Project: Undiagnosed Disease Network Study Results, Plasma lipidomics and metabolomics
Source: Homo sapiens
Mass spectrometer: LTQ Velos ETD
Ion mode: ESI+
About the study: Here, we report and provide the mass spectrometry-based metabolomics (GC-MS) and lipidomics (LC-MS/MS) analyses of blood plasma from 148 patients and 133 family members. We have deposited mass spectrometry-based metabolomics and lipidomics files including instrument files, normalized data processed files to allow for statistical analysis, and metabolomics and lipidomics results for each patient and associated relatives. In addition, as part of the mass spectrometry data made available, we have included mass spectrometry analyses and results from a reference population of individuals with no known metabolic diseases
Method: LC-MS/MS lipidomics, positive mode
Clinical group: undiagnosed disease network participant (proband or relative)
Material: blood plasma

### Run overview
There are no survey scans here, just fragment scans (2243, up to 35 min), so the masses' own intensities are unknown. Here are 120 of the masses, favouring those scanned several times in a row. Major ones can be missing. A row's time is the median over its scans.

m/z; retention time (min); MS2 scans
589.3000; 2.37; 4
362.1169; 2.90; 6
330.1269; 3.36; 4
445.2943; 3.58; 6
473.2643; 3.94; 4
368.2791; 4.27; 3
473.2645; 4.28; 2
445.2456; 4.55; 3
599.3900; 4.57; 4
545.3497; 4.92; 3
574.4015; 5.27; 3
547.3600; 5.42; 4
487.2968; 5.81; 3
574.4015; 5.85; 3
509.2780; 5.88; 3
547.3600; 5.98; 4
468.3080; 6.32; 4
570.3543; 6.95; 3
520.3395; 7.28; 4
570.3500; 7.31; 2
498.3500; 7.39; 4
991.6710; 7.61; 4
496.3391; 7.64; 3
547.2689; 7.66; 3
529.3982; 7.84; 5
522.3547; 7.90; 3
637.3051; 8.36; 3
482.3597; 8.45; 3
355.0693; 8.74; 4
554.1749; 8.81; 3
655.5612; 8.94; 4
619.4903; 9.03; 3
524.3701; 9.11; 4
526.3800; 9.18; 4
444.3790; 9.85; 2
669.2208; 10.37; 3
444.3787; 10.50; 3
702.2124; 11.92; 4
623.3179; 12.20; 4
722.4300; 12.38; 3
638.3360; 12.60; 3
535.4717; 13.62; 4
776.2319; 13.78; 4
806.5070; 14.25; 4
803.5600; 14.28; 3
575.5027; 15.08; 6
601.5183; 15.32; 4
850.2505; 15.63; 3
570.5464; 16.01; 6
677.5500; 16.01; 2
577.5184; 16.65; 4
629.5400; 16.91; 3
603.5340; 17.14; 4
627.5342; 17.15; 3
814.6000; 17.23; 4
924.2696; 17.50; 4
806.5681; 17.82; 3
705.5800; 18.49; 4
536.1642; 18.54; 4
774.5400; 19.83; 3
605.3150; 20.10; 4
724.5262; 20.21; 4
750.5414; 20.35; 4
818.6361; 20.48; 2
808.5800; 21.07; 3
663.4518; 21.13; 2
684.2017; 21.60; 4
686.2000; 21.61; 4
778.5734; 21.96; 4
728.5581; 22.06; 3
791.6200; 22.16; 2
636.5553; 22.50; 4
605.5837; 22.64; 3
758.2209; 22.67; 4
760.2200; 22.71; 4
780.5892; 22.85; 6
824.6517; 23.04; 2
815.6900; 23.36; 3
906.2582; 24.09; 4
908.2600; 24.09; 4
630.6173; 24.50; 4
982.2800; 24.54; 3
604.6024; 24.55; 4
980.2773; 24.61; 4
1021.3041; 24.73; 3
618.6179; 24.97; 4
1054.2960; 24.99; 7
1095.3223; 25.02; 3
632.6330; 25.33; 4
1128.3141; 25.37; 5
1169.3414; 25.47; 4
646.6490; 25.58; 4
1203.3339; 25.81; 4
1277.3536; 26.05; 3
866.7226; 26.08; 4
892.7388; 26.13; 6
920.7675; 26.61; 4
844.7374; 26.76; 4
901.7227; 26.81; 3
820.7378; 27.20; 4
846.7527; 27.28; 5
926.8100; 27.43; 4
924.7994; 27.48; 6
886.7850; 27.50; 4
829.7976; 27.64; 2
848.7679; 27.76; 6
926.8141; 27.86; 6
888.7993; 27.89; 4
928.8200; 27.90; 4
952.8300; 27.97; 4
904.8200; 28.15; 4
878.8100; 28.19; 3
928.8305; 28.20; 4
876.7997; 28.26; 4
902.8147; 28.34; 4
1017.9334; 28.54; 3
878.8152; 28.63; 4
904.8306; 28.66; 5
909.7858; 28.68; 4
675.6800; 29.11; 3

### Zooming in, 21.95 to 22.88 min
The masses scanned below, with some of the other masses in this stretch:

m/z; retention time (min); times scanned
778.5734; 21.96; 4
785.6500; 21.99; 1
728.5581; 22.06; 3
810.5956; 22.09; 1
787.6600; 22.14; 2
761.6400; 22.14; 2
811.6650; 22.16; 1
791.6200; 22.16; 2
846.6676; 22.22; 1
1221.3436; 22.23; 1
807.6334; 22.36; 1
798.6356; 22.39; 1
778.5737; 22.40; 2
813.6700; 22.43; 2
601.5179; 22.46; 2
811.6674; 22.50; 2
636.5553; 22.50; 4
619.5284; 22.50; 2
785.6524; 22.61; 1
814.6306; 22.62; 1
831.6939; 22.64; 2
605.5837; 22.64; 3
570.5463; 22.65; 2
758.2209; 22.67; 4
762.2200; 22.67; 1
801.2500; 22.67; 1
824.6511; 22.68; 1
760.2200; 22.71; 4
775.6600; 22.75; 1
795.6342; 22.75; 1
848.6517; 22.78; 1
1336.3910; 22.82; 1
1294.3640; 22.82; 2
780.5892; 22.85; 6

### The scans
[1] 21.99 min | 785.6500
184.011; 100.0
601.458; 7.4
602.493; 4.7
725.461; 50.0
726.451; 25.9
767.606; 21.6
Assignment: Composition C45H90N2O6P+; not identified further. A better scan would help confirm this.

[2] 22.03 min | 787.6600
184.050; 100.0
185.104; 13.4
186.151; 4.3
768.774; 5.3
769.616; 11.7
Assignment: A weak lead: SM 40:2;O2, C45H89N2O6P, [M+H]+. What was isolated is the M+2 isotope of that ion. Estimated probability 0.65.

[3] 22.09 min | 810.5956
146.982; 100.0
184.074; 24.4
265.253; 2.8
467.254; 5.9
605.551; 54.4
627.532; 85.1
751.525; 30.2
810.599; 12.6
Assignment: Composition C44H86NNaO8P+; not identified further. A better scan would help confirm this. Estimated probability 0.90.
Peaks: 146.982 C2H5NaO4P+; 467.254 C23H41NaO6P+; 605.551 C39H73O4+; 751.525 C41H77NaO8P+ (C3H9N lost); 810.599 C44H86NNaO8P+ precursor

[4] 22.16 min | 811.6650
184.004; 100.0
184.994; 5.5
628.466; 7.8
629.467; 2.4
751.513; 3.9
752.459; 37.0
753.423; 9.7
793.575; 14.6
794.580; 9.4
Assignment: Best ion formula, uncertain: C47H92N2O6P+. A better scan would help confirm this.

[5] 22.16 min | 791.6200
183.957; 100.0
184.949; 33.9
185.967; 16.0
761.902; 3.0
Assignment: Best ion formula, uncertain: C47H84NO8+. What was isolated is the M+1 isotope of that ion.

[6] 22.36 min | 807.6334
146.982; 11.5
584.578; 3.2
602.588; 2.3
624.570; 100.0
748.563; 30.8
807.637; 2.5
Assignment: A weak lead: SM 40:2;O2, C45H89N2O6P, [M+Na]+. Estimated probability 0.51.
Peaks: 146.982 C2H5NaO4P+; 748.563 C42H80NNaO6P+ (C3H9N lost); 807.637 C45H89N2NaO6P+ precursor

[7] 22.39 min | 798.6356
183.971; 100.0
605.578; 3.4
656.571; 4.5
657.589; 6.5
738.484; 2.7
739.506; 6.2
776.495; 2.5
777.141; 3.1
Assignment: Best ion formula, uncertain: C46H89NO7P+. A better scan would help confirm this. Some main peaks are unassigned, so the spectrum may be mixed.

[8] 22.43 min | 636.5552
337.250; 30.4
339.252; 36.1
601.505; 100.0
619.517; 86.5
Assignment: Composition C39H74NO5+; not identified further. A better scan would help confirm this.

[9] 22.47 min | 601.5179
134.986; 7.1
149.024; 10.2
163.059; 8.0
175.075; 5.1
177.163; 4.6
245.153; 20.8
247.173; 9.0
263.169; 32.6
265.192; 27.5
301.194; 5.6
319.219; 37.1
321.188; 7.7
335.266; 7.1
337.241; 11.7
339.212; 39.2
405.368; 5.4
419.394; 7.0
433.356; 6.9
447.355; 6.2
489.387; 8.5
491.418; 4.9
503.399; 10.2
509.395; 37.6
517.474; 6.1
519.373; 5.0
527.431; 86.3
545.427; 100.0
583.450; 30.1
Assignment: Best ion formula, uncertain: C39H69O4+. A better scan would help confirm this. Some main peaks are unassigned, so the spectrum may be mixed.

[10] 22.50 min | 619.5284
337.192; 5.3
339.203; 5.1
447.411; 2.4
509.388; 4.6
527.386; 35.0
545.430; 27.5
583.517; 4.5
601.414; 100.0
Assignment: Composition C39H71O5+; not identified further. A better scan would help confirm this. Some main peaks are unassigned, so the spectrum may be mixed.

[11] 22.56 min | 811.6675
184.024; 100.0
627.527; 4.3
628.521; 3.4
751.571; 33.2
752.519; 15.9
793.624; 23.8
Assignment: Best ion formula, uncertain: C47H92N2O6P+. A better scan would help confirm this.

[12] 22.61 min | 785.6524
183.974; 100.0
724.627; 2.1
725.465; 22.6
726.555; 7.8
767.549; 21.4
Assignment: Best ion formula, uncertain: C45H90N2O6P+.

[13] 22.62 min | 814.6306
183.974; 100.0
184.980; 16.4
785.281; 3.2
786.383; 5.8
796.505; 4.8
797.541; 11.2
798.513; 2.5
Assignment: Best ion formula, uncertain: C46H89NO8P+. Some main peaks are unassigned, so the spectrum may be mixed.

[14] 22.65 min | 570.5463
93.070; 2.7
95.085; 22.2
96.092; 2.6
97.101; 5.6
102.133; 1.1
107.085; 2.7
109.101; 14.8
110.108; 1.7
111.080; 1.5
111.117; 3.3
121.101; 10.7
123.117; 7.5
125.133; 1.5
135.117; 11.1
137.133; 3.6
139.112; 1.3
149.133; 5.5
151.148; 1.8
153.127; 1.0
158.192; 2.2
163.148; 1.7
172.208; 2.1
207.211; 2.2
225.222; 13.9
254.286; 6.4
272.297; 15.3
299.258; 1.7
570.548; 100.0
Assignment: Small ions: 163.148 C12H19+, 151.148 C11H19+, 149.133 C11H17+, 139.112 C9H15O+, 137.133 C10H17+, 135.117 C10H15+, 125.133 C9H17+, 123.117 C9H15+, 121.101 C9H13+, 111.117 C8H15+, 111.080 C7H11O+, 109.101 C8H13+, 107.085 C8H11+, 97.101 C7H13+, 95.085 C7H11+, 93.070 C7H9+.

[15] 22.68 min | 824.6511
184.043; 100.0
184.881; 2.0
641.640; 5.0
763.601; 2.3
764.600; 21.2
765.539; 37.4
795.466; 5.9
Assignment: Best ion formula, uncertain: C48H91NO7P+. A better scan would help confirm this. Estimated probability 0.73.

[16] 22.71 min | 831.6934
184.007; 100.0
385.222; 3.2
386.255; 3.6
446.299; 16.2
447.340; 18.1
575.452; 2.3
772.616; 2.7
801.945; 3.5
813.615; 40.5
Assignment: Likely formula C47H95N2O7P ([M+H]+, ion C47H96N2O7P+). A better scan would help confirm this. Estimated probability 0.77.

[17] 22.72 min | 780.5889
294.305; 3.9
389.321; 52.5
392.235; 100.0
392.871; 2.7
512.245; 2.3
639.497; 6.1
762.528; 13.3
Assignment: Best ion formula, uncertain: C45H83NO7P+. A better scan would help confirm this. Estimated probability 0.82.
Peaks: 389.321 C29H41+; 392.235 C22H35NO3P+

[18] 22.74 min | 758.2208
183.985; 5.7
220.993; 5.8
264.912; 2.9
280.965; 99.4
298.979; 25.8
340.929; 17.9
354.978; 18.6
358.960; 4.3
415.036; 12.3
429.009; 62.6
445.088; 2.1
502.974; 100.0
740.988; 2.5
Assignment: Likely siloxane background ion. A better scan would help confirm this. Estimated probability 0.93.

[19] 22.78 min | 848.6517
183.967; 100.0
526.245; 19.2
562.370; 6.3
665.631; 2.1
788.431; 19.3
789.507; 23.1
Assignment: Best ion formula, uncertain: C50H91NO7P+. A better scan would help confirm this. Some main peaks are unassigned, so the spectrum may be mixed.

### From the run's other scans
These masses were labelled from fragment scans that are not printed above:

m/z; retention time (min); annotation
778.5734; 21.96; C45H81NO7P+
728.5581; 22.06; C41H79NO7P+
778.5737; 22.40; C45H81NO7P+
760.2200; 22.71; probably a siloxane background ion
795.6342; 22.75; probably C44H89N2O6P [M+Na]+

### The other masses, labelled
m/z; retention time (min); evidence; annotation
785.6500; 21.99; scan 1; probably C45H90N2O6P+
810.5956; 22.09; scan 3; probably C44H86NNaO8P+
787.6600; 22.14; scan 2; perhaps an isotope peak of C45H90N2O6P+
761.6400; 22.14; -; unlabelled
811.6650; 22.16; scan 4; tentatively C47H92N2O6P+
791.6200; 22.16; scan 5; perhaps an isotope peak of C47H84NO8+
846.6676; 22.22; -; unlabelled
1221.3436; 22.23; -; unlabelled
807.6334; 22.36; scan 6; tentatively SM 40:2;O2, C45H89N2O6P [M+Na]+
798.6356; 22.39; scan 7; tentatively C46H89NO7P+ (the spectrum may be mixed)
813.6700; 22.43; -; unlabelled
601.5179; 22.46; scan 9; tentatively C39H69O4+ (the spectrum may be mixed)
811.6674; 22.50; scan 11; tentatively C47H92N2O6P+
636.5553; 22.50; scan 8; probably C39H74NO5+
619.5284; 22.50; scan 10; probably C39H71O5+ (the spectrum may be mixed)
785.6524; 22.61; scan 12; tentatively C45H90N2O6P+
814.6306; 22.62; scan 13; tentatively C46H89NO8P+ (the spectrum may be mixed)
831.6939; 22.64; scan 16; probably C47H95N2O7P [M+H]+
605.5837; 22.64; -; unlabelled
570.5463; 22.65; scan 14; unlabelled
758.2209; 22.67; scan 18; probably a siloxane background ion
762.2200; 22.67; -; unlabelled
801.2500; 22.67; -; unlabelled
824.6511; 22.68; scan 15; tentatively C48H91NO7P+
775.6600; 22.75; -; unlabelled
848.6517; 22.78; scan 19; tentatively C50H91NO7P+ (the spectrum may be mixed)
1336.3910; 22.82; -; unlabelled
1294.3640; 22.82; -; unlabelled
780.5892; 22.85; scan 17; tentatively C45H83NO7P+